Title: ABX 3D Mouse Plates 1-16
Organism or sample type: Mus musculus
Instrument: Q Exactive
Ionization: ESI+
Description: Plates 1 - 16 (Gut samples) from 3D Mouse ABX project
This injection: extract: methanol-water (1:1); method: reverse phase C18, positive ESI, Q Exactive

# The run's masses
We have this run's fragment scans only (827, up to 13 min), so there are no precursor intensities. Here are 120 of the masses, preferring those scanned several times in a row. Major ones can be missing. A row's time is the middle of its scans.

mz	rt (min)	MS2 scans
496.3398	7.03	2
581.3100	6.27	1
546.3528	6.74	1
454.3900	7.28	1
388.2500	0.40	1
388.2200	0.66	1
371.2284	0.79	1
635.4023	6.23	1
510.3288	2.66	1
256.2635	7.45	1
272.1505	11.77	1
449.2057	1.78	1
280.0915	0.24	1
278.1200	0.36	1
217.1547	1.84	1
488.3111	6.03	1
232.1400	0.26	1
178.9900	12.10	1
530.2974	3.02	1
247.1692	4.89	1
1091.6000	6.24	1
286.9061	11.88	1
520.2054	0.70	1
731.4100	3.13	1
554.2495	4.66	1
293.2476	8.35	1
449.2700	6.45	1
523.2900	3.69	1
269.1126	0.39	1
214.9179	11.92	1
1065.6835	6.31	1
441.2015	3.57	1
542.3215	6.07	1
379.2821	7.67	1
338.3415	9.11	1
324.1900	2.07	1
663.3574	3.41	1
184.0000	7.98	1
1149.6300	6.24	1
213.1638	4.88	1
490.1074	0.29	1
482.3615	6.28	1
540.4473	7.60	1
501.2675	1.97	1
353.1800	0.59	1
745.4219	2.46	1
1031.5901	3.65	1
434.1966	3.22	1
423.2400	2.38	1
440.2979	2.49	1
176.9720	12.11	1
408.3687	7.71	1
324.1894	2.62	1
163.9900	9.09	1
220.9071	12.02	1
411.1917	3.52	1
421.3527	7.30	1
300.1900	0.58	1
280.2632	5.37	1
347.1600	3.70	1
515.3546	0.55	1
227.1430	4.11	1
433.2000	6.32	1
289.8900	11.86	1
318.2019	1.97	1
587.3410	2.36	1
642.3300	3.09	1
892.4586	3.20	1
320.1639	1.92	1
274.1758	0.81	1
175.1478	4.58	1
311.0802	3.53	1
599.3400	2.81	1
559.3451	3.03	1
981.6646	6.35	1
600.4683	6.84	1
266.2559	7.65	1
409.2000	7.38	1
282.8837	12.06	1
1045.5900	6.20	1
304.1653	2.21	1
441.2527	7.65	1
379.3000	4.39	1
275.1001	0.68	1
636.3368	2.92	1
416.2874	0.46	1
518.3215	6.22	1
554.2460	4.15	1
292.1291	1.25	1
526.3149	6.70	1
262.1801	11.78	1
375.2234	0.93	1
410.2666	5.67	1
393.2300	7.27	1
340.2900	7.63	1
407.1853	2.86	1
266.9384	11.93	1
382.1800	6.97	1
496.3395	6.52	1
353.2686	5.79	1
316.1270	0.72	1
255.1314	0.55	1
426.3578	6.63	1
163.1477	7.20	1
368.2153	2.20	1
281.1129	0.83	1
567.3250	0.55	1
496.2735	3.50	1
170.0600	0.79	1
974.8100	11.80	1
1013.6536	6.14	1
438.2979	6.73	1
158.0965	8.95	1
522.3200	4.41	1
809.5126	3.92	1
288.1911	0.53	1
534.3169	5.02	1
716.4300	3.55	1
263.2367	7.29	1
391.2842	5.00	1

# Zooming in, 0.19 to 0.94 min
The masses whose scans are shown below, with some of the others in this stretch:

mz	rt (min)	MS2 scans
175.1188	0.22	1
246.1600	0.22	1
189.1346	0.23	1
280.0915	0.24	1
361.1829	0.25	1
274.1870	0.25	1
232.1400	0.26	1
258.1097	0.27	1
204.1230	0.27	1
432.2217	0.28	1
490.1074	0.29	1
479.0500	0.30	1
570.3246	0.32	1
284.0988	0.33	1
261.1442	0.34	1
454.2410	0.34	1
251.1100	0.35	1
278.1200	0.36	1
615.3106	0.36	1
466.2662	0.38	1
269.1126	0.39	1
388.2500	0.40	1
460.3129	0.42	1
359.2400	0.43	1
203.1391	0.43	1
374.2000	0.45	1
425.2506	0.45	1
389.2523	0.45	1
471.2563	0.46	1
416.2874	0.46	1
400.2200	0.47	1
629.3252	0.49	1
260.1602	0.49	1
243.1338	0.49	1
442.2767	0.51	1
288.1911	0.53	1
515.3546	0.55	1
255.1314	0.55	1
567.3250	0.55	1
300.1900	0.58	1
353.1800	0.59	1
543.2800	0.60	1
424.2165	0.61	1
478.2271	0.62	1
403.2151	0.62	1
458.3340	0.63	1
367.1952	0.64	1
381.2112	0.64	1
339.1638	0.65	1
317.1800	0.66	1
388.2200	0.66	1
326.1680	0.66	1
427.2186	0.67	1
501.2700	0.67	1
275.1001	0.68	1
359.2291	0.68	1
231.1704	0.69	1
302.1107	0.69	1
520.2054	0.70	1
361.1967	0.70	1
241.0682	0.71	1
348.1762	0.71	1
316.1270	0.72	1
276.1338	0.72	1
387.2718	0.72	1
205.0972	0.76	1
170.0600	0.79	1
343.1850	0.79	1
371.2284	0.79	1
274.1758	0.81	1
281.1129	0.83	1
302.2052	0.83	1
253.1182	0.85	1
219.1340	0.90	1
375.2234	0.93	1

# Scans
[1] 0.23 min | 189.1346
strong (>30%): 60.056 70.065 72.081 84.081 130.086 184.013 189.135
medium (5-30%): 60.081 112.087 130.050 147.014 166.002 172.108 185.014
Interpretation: C7H17N4O2+; most likely C7H16N4O2 as [M+H]+. No structure assigned.
Peak formulas, by exact mass: 60.081: C3H10N+; 70.065: C4H8N+; 72.081: C4H10N+; 84.081: C5H10N+; 112.087: C5H10N3+ (loss of C2H7NO2); 130.086: C6H12NO2+ (loss of CH5N3); 172.108: C7H14N3O2+ (loss of NH3); 189.135: C7H17N4O2+ precursor

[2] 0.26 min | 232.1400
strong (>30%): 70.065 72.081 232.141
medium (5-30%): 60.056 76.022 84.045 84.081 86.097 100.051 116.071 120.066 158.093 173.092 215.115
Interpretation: C8H18N5O3+; most likely C8H17N5O3 as [M+H]+. No structure assigned. Class: Carboxylic acids and derivatives.
Peak formulas, by exact mass: 70.065: C4H8N+; 72.081: C4H10N+; 84.045: C4H6NO+; 84.081: C5H10N+; 86.097: C5H12N+; 100.051: C3H6N3O+; 116.071: C5H10NO2+; 120.066: C4H10NO3+; 158.093: C6H12N3O2+ (loss of C2H6N2O); 173.092: C7H13N2O3+ (loss of CH5N3); 215.115: C8H15N4O3+ (loss of NH3); 232.141: C8H18N5O3+ precursor
Possible structures for C8H17N5O3 [M+H]+ (probability): Gly-Arg, N=C(N)NCCCC(NC(=O)CN)C(=O)O 0.33; Arginylglycine, N=C(N)NCCCC(N)C(=O)NCC(=O)O 0.07; something else 0.60

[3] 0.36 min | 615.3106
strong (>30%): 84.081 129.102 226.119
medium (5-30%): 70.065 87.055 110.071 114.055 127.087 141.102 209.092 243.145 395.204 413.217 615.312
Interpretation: C25H43N8O10+; most likely C25H42N8O10 as [M+H]+. No structure assigned.
Peak formulas, by exact mass: 70.065: C4H8N+; 84.081: C5H10N+; 87.055: C3H7N2O+; 110.071: C5H8N3+; 114.055: C5H8NO2+; 127.087: C6H11N2O+; 129.102: C6H13N2O+; 141.102: C7H13N2O+; 209.092: C10H13N2O3+; 226.119: C10H16N3O3+; 243.145: C10H19N4O3+; 395.204: C17H27N6O5+; 615.312: C25H43N8O10+ precursor

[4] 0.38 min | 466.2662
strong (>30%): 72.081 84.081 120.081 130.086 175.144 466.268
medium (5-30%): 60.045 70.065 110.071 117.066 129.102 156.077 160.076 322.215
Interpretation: C22H36N5O6+; most likely C22H35N5O6 as [M+H]+. No structure assigned.
Peak formulas, by exact mass: 60.045: C2H6NO+; 70.065: C4H8N+; 72.081: C4H10N+; 84.081: C5H10N+; 110.071: C5H8N3+; 117.066: C4H9N2O2+; 120.081: C8H10N+; 129.102: C6H13N2O+; 130.086: C6H12NO2+; 156.077: C6H10N3O2+; 160.076: C10H10NO+; 175.144: C8H19N2O2+; 466.268: C22H36N5O6+ precursor
Possible structures for C22H35N5O6 [M+H]+ (probability): CN(C)CCCCC(NC(=O)C(Cc1ccccc1)NC(=O)C(CO)NC(=O)CN)C(=O)O (in silico) 0.22; something else 0.78

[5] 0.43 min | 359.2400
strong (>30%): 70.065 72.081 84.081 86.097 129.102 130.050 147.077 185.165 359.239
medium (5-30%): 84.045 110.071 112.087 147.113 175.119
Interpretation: C15H31N6O4+; most likely C15H30N6O4 as [M+H]+. No structure assigned.
Peak formulas, by exact mass: 70.065: C4H8N+; 72.081: C4H10N+; 84.045: C4H6NO+; 84.081: C5H10N+; 86.097: C5H12N+; 110.071: C5H8N3+; 112.087: C5H10N3+; 129.102: C6H13N2O+; 130.050: C5H8NO3+; 147.077: C5H11N2O3+; 147.113: C6H15N2O2+; 175.119: C6H15N4O2+; 185.165: C10H21N2O+; 359.239: C15H31N6O4+ precursor
Possible structures for C15H30N6O4 [M+H]+ (probability): Arg-Leu-Ala, CC(C)CC(NC(=O)C(N)CCCN=C(N)N)C(=O)NC(C)C(=O)O 0.16; Arg-Ile-Ala, CCC(C)C(NC(=O)C(N)CCCN=C(N)N)C(=O)NC(C)C(=O)O 0.09; something else 0.75

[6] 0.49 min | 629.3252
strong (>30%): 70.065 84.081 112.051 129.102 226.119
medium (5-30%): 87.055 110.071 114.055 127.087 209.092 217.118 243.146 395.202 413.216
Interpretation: A weak lead: CAR 7:1;O2, C14H25NO6, [2M+Na]+. Another ion of the same compound would help confirm this.
Peak formulas, by exact mass: 70.065: C4H8N+; 84.081: C5H10N+; 87.055: C3H7N2O+; 127.087: C6H11N2O+; 129.102: C6H13N2O+; 209.092: C10H13N2O3+; 217.118: C9H17N2O4+; 395.202: C16H31N2O9+

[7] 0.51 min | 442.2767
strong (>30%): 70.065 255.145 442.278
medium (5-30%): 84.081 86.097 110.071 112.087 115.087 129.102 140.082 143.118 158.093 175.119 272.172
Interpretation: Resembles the [M+H]+ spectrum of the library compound (CCC(C)C(N)C(=O)N1CCCC1C(=O)NC(CCCN=C(N)N)C(=O)O, m/z 385.2558); the precursor differs by +C2H3NO. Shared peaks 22, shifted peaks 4. So [M+H]+ of C19H35N7O5. The formula is firmer than the structure.
Peak formulas, by exact mass: 70.065: C4H8N+; 84.081: C5H10N+; 86.097: C5H12N+; 110.071: C5H8N3+; 112.087: C5H10N3+; 115.087: C5H11N2O+; 129.102: C6H13N2O+; 140.082: C6H10N3O+; 143.118: C7H15N2O+; 158.093: C6H12N3O2+; 175.119: C6H15N4O2+; 255.145: C11H19N4O3+; 272.172: C11H22N5O3+; 442.278: C19H36N7O5+ precursor

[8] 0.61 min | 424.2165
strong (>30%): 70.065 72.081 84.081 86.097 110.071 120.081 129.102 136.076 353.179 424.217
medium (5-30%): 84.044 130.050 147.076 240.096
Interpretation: C17H31N5NaO6+; most likely C17H31N5O6 as [M+Na]+. No structure assigned. Class: Polypeptides. This scan alone may not settle the call.
Peak formulas, by exact mass: 70.065: C4H8N+; 72.081: C4H10N+; 84.044: C4H6NO+; 84.081: C5H10N+; 86.097: C5H12N+; 110.071: C5H8N3+; 120.081: C8H10N+; 129.102: C6H13N2O+; 130.050: C5H8NO3+; 136.076: C8H10NO+; 147.076: C5H11N2O3+; 240.096: C8H15N3NaO4+; 353.179: C14H26N4NaO5+ (loss of C3H5NO); 424.217: C17H31N5NaO6+ precursor
Possible structures for C17H31N5O6 [M+Na]+ (probability): CCC(C)C(NC(=O)C(C)NC(=O)C(N)CCC(N)=O)C(=O)NC(C)C(=O)O (in silico) 0.12; CC(C)CC(NC(=O)C(C)NC(=O)C(N)CCC(N)=O)C(=O)NC(C)C(=O)O (in silico) 0.04; something else 0.84

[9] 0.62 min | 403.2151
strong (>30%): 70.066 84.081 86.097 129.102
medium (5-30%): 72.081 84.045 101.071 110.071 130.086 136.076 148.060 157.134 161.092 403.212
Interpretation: By mass alone: 161.092 C6H13N2O3+, 157.134 C8H17N2O+, 148.060 C5H10NO4+, 136.076 C8H10NO+, 130.086 C6H12NO2+, 129.102 C6H13N2O+, 110.071 C5H8N3+, 101.071 C4H9N2O+, 86.097 C5H12N+, 84.081 C5H10N+, 84.045 C4H6NO+, 72.081 C4H10N+, 70.066 C4H8N+. Often a marker: 86.097 (leucine or isoleucine immonium), 84.081 (lysine or pipecolate immonium), 70.066 (proline immonium); isomers are possible.

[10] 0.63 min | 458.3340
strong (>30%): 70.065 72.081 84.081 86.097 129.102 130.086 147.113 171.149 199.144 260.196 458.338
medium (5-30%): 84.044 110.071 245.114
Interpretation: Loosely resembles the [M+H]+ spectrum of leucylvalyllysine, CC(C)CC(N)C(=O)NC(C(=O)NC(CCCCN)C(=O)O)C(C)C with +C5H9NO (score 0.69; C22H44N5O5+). Formula candidates: C22H44N5O5+ 0.13. By mass alone: 171.149 C9H19N2O+, 147.113 C6H15N2O2+, 130.086 C6H12NO2+, 129.102 C6H13N2O+, 110.071 C5H8N3+, 86.097 C5H12N+, 84.081 C5H10N+, 84.044 C4H6NO+, 72.081 C4H10N+, 70.065 C4H8N+. Often a marker: 86.097 (leucine or isoleucine immonium), 84.081 (lysine or pipecolate immonium), 70.065 (proline immonium); isomers are possible.

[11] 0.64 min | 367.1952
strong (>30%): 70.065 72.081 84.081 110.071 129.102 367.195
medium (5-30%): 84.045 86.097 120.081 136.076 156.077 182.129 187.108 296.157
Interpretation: C15H28N4NaO5+; most likely C15H28N4O5 as [M+Na]+. No structure assigned. Another ion of the same compound would help confirm this.
Peak formulas, by exact mass: 70.065: C4H8N+; 72.081: C4H10N+; 84.045: C4H6NO+; 84.081: C5H10N+; 86.097: C5H12N+; 110.071: C5H8N3+; 120.081: C8H10N+; 129.102: C6H13N2O+; 136.076: C8H10NO+; 156.077: C6H10N3O2+; 182.129: C9H16N3O+; 187.108: C8H15N2O3+; 367.195: C15H28N4NaO5+ precursor

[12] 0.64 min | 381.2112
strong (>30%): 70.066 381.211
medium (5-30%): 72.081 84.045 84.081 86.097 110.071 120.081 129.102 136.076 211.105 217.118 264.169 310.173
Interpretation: C16H30N4NaO5+; most likely C16H30N4O5 as [M+Na]+. No structure assigned. Class: Polypeptides. Another ion of the same compound would help confirm this.
Peak formulas, by exact mass: 70.066: C4H8N+; 72.081: C4H10N+; 84.045: C4H6NO+; 84.081: C5H10N+; 86.097: C5H12N+; 110.071: C5H8N3+; 120.081: C8H10N+; 129.102: C6H13N2O+; 136.076: C8H10NO+; 211.105: C8H16N2NaO3+; 217.118: C9H17N2O4+; 264.169: C12H23N3NaO2+; 381.211: C16H30N4NaO5+ precursor

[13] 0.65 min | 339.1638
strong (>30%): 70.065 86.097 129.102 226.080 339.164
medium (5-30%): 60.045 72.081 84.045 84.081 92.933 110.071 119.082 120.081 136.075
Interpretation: Ion formula probably C13H24N4NaO5+.
Peak formulas, by exact mass: 60.045: C2H6NO+; 70.065: C4H8N+; 72.081: C4H10N+; 84.045: C4H6NO+; 84.081: C5H10N+; 86.097: C5H12N+; 110.071: C5H8N3+; 120.081: C8H10N+; 129.102: C6H13N2O+; 136.075: C8H10NO+; 226.080: C7H13N3NaO4+; 339.164: C13H24N4NaO5+ precursor

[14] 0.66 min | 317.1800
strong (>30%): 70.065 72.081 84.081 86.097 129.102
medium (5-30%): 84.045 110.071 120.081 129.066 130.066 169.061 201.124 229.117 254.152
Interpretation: By mass alone: 129.102 C6H13N2O+, 120.081 C8H10N+, 110.071 C5H8N3+, 86.097 C5H12N+, 84.081 C5H10N+, 84.045 C4H6NO+, 72.081 C4H10N+, 70.065 C4H8N+. Often a marker: 120.081 (phenylalanine immonium), 86.097 (leucine or isoleucine immonium), 84.081 (lysine or pipecolate immonium); isomers are possible.

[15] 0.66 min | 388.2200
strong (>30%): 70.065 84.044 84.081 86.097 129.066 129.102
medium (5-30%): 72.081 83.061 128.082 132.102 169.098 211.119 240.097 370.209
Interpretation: Ion formula probably C16H30N5O6+.
Peak formulas, by exact mass: 70.065: C4H8N+; 72.081: C4H10N+; 83.061: C4H7N2+; 84.044: C4H6NO+; 84.081: C5H10N+; 86.097: C5H12N+; 128.082: C5H10N3O+; 129.066: C5H9N2O2+; 129.102: C6H13N2O+; 132.102: C6H14NO2+; 169.098: C8H13N2O2+; 211.119: C9H15N4O2+; 240.097: C10H14N3O4+; 370.209: C16H28N5O5+ (loss of H2O)

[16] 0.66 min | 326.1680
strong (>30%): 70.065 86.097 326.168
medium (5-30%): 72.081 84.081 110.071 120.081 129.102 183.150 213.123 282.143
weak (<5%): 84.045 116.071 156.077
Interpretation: C13H25N3NaO5+; most likely C13H25N3O5 as [M+Na]+. No structure assigned.
Peak formulas, by exact mass: 70.065: C4H8N+; 72.081: C4H10N+; 84.045: C4H6NO+; 84.081: C5H10N+; 86.097: C5H12N+; 110.071: C5H8N3+; 116.071: C5H10NO2+; 120.081: C8H10N+; 129.102: C6H13N2O+; 156.077: C6H10N3O2+; 183.150: C10H19N2O+; 213.123: C10H17N2O3+; 282.143: C11H21N3NaO4+ (loss of C2H4O); 326.168: C13H25N3NaO5+ precursor

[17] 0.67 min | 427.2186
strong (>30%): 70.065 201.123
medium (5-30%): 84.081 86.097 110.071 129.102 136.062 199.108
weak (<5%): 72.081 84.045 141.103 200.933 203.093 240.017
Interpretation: Ion formula probably C19H31N4O7+. Another ion of the same compound would help confirm this.
Peak formulas, by exact mass: 70.065: C4H8N+; 72.081: C4H10N+; 84.045: C4H6NO+; 84.081: C5H10N+; 86.097: C5H12N+; 110.071: C5H8N3+; 129.102: C6H13N2O+; 199.108: C9H15N2O3+; 201.123: C9H17N2O3+; 203.093: C10H11N4O+

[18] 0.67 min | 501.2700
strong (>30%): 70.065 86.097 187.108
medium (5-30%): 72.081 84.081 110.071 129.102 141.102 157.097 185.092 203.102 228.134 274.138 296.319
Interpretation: By mass alone: 157.097 C7H13N2O2+, 141.102 C7H13N2O+, 129.102 C6H13N2O+, 110.071 C5H8N3+, 86.097 C5H12N+, 84.081 C5H10N+, 72.081 C4H10N+, 70.065 C4H8N+. Often a marker: 86.097 (leucine or isoleucine immonium), 84.081 (lysine or pipecolate immonium), 70.065 (proline immonium); isomers are possible.

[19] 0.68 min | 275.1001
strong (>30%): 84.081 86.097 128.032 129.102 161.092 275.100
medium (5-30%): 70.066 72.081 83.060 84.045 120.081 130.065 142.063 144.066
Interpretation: C12H16N2NaO4+; most likely C12H16N2O4 as [M+Na]+. No structure assigned. Class: Carboxylic acids and derivatives.
Peak formulas, by exact mass: 70.066: C4H8N+; 72.081: C4H10N+; 83.060: C4H7N2+; 84.045: C4H6NO+; 84.081: C5H10N+; 86.097: C5H12N+; 120.081: C8H10N+; 128.032: C3H7NNaO3+; 129.102: C6H13N2O+; 130.065: C9H8N+; 142.063: C8H9NNa+; 144.066: C6H10NO3+; 161.092: C6H13N2O3+; 275.100: C12H16N2NaO4+ precursor
Possible structures for C12H16N2O4 [M+Na]+ (probability): H-Phe-Ser-OH, NC(Cc1ccccc1)C(=O)NC(CO)C(=O)O 0.17; Ser-phe, NC(CO)C(=O)NC(Cc1ccccc1)C(=O)O 0.05; something else 0.78

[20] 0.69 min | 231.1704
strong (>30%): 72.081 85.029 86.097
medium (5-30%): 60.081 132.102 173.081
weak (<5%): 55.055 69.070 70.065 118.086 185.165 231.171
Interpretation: [M+H]+ of C11H22N2O3; a weak lead is ValylIsoleucine, CCC(C)C(NC(=O)C(N)C(C)C)C(=O)O or something close to it. Class: Carboxylic acids and derivatives.
Peak formulas, by exact mass: 60.081: C3H10N+; 72.081: C4H10N+; 85.029: C4H5O2+; 86.097: C5H12N+; 132.102: C6H14NO2+ (loss of C5H9NO); 231.171: C11H23N2O3+ precursor

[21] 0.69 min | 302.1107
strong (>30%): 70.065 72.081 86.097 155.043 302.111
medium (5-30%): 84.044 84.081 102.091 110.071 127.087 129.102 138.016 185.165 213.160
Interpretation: [M+Na]+ of C13H17N3O4; a weak lead is Phe-Asn, NC(=O)CC(NC(=O)C(N)Cc1ccccc1)C(=O)O or something close to it. Class: Carboxylic acids and derivatives.
Peak formulas, by exact mass: 70.065: C4H8N+; 72.081: C4H10N+; 84.044: C4H6NO+; 84.081: C5H10N+; 86.097: C5H12N+; 102.091: C5H12NO+; 110.071: C5H8N3+; 127.087: C6H11N2O+; 129.102: C6H13N2O+; 138.016: C4H5NNaO3+; 155.043: C4H8N2NaO3+; 302.111: C13H17N3NaO4+ precursor

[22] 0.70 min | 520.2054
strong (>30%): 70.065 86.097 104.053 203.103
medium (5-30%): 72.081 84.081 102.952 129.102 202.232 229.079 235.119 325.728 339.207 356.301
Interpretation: By mass alone: 129.102 C6H13N2O+, 86.097 C5H12N+, 84.081 C5H10N+, 72.081 C4H10N+, 70.065 C4H8N+. Often a marker: 86.097 (leucine or isoleucine immonium), 70.065 (proline immonium); isomers are possible.

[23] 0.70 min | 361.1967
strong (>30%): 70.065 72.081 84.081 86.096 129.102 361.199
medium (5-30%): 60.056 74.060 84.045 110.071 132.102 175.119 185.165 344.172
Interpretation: Ion formula probably C17H25N6O3+.
Peak formulas, by exact mass: 70.065: C4H8N+; 72.081: C4H10N+; 74.060: C3H8NO+; 84.045: C4H6NO+; 84.081: C5H10N+; 86.096: C5H12N+; 110.071: C5H8N3+; 129.102: C6H13N2O+; 132.102: C6H14NO2+; 175.119: C6H15N4O2+; 185.165: C10H21N2O+; 344.172: C17H22N5O3+ (loss of NH3); 361.199: C17H25N6O3+ precursor
Possible structures for C17H24N6O3 [M+H]+ (probability): N=C(N)NCCCC(N)C(=O)NC(Cc1c[nH]c2ccccc12)C(=O)O 0.39; tryptophylarginine, NC(N)=NCCCC(NC(=O)C(N)Cc1c[nH]c2ccccc12)C(=O)O 0.03; something else 0.58

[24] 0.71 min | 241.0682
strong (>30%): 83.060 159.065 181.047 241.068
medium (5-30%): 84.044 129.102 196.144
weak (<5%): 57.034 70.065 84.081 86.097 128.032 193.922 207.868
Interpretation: [M+Na]+ of C9H14O6, probably triacetin, CC(=O)OCC(COC(C)=O)OC(C)=O. Class: Glycerolipids.
Peak formulas, by exact mass: 57.034: C3H5O+; 159.065: C7H11O4+ (loss of C2H3NaO2); 181.047: C7H10NaO4+ (loss of C2H4O2); 241.068: C9H14NaO6+ precursor
Possible structures for C9H14O6 [M+Na]+ (probability): triacetin, CC(=O)OCC(COC(C)=O)OC(C)=O 0.88; something else 0.12

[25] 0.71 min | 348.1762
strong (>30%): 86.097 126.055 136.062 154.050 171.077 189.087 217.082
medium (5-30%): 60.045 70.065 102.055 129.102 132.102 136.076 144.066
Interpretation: [M+H]+ of C14H25N3O7; a weak lead is Ser-Glu-Ile, CCC(C)C(NC(=O)C(CCC(=O)O)NC(=O)C(N)CO)C(=O)O or something close to it.
Peak formulas, by exact mass: 60.045: C2H6NO+; 70.065: C4H8N+; 86.097: C5H12N+; 102.055: C4H8NO2+; 126.055: C6H8NO2+; 129.102: C6H13N2O+; 132.102: C6H14NO2+; 136.076: C8H10NO+; 144.066: C6H10NO3+; 154.050: C7H8NO3+; 171.077: C7H11N2O3+; 189.087: C7H13N2O4+; 217.082: C8H13N2O5+
Possible structures for C14H25N3O7 [M+H]+ (probability): Ser-Glu-Ile, CCC(C)C(NC(=O)C(CCC(=O)O)NC(=O)C(N)CO)C(=O)O 0.12; Ser-Glu-Leu, CC(C)CC(NC(=O)C(CCC(=O)O)NC(=O)C(N)CO)C(=O)O 0.12; something else 0.76

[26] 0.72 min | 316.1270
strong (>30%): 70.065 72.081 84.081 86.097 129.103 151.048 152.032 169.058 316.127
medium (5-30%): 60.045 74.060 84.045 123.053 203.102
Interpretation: [M+Na]+ of C14H19N3O4; probably Phe-Gln, NC(=O)CCC(NC(=O)C(N)Cc1ccccc1)C(=O)O or a near isomer. Class: Carboxylic acids and derivatives.
Peak formulas, by exact mass: 60.045: C2H6NO+; 70.065: C4H8N+; 72.081: C4H10N+; 74.060: C3H8NO+; 84.045: C4H6NO+; 84.081: C5H10N+; 86.097: C5H12N+; 123.053: C4H8N2NaO+; 129.103: C6H13N2O+; 151.048: C5H8N2NaO2+; 152.032: C5H7NNaO3+; 169.058: C5H10N2NaO3+; 203.102: C8H15N2O4+; 316.127: C14H19N3NaO4+ precursor

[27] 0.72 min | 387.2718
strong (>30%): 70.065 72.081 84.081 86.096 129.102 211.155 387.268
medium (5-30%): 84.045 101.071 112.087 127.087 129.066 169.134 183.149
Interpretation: Formula candidates: C17H35N6O4+ 0.10. By mass alone: 169.134 C9H17N2O+, 129.102 C6H13N2O+, 129.066 C5H9N2O2+, 127.087 C6H11N2O+, 112.087 C5H10N3+, 101.071 C4H9N2O+, 86.096 C5H12N+, 84.081 C5H10N+, 84.045 C4H6NO+, 72.081 C4H10N+, 70.065 C4H8N+. Often a marker: 86.096 (leucine or isoleucine immonium), 84.081 (lysine or pipecolate immonium), 70.065 (proline immonium); isomers are possible.

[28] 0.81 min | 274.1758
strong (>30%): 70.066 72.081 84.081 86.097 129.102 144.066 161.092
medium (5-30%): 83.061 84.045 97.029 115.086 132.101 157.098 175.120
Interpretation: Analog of isoleucyl-lysine (CCC(C)C(N)C(=O)NC(CCCCN)C(=O)O); mass difference +13.9793, +O -H2. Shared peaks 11, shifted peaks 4. That gives C12H23N3O4 ([M+H]+). The scaffold is a hypothesis.
Peak formulas, by exact mass: 70.066: C4H8N+; 72.081: C4H10N+; 84.045: C4H6NO+; 84.081: C5H10N+; 86.097: C5H12N+; 115.086: C5H11N2O+; 129.102: C6H13N2O+; 132.101: C6H14NO2+; 144.066: C6H10NO3+; 157.098: C7H13N2O2+; 161.092: C6H13N2O3+

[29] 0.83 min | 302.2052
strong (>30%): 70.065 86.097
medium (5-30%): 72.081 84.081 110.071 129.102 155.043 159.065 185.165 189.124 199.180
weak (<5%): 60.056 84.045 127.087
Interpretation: By mass alone: 86.097 C5H12N+, 84.081 C5H10N+, 72.081 C4H10N+, 70.065 C4H8N+. Often a marker: 86.097 (leucine or isoleucine immonium), 70.065 (proline immonium); isomers are possible.

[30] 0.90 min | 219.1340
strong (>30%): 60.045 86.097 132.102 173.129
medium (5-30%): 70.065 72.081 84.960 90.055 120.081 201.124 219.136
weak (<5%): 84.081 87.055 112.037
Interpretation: C9H19N2O4+; most likely C9H18N2O4 as [M+H]+. No structure assigned. Class: Carboxylic acids and derivatives.
Peak formulas, by exact mass: 60.045: C2H6NO+; 70.065: C4H8N+; 72.081: C4H10N+; 84.081: C5H10N+; 86.097: C5H12N+; 87.055: C3H7N2O+; 90.055: C3H8NO2+; 120.081: C8H10N+; 132.102: C6H14NO2+ (loss of C3H5NO2); 173.129: C8H17N2O2+ (loss of CH2O2); 201.124: C9H17N2O3+ (loss of H2O); 219.136: C9H19N2O4+ precursor

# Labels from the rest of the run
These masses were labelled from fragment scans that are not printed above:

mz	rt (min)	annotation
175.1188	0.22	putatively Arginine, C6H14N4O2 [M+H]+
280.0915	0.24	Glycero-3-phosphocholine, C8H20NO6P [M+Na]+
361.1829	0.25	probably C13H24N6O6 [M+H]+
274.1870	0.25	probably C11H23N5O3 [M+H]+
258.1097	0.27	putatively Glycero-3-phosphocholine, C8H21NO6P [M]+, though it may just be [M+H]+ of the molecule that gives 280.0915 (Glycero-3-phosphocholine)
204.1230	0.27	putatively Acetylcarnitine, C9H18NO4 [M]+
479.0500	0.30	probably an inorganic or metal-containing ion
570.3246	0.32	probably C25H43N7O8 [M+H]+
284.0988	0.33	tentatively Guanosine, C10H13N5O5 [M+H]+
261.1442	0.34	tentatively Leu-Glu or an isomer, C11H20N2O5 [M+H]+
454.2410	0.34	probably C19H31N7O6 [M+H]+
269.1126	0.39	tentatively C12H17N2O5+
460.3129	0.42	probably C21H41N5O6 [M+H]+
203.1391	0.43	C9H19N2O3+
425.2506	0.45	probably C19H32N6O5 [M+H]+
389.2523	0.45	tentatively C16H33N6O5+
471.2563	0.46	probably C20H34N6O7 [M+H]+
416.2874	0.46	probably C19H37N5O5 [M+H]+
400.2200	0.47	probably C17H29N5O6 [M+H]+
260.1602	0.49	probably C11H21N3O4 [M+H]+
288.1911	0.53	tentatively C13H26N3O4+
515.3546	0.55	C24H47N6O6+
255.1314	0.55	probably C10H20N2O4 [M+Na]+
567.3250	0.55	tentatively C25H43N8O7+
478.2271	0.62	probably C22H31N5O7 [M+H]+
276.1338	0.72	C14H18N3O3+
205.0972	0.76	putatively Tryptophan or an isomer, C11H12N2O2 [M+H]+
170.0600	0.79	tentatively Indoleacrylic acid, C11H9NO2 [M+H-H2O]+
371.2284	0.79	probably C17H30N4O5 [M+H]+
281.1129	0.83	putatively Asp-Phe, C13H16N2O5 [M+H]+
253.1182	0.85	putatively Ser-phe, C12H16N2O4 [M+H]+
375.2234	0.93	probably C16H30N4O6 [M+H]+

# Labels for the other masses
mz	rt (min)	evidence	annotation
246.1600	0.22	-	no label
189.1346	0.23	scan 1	probably C7H16N4O2 [M+H]+
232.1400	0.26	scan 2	probably C8H17N5O3 [M+H]+
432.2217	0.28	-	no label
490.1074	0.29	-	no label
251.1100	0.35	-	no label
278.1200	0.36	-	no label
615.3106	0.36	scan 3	probably C25H42N8O10 [M+H]+
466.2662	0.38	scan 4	probably C22H35N5O6 [M+H]+
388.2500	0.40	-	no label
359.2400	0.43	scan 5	probably C15H30N6O4 [M+H]+
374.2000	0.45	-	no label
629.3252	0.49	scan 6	tentatively CAR 7:1;O2, C14H25NO6 [2M+Na]+
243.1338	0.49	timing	probably [M+H-NH3]+ of the molecule that gives 260.1602 (C11H21N3O4)
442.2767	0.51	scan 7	probably C19H35N7O5 [M+H]+
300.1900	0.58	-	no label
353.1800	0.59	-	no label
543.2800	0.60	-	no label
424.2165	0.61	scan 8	probably C17H31N5O6 [M+Na]+
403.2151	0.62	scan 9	no label
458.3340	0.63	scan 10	no label
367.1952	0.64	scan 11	probably C15H28N4O5 [M+Na]+
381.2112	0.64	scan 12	probably C16H30N4O5 [M+Na]+
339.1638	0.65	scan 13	tentatively C13H24N4NaO5+
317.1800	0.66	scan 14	no label
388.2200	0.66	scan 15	tentatively C16H30N5O6+
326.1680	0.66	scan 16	probably C13H25N3O5 [M+Na]+
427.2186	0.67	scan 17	tentatively C19H31N4O7+
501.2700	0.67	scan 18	no label
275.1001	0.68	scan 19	probably C12H16N2O4 [M+Na]+
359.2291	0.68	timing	probably [M+H]+ of the molecule that gives 381.2112 (C16H30N4O5)
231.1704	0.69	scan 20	tentatively ValylIsoleucine or an isomer, C11H22N2O3 [M+H]+
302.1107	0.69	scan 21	tentatively Phe-Asn or an isomer, C13H17N3O4 [M+Na]+
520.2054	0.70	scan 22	no label
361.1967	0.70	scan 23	tentatively C17H25N6O3+
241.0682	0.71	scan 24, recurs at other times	likely triacetin, C9H14O6 [M+Na]+ (perhaps background, or a peak's tail)
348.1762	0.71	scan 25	tentatively Ser-Glu-Ile or an isomer, C14H25N3O7 [M+H]+
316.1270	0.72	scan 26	likely Phe-Gln or an isomer, C14H19N3O4 [M+Na]+
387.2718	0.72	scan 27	no label
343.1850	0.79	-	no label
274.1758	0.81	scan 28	probably C12H23N3O4 [M+H]+
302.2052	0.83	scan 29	no label
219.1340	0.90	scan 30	probably C9H18N2O4 [M+H]+

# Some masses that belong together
- At 0.49 min, 2 masses probably come from one molecule, C11H21N3O4: 260.1602 [M+H]+ and 243.1338 [M+H-NH3]+.
- At 0.64 min, 2 masses probably come from one molecule, C16H30N4O5: 381.2112 [M+Na]+ and 359.2291 [M+H]+.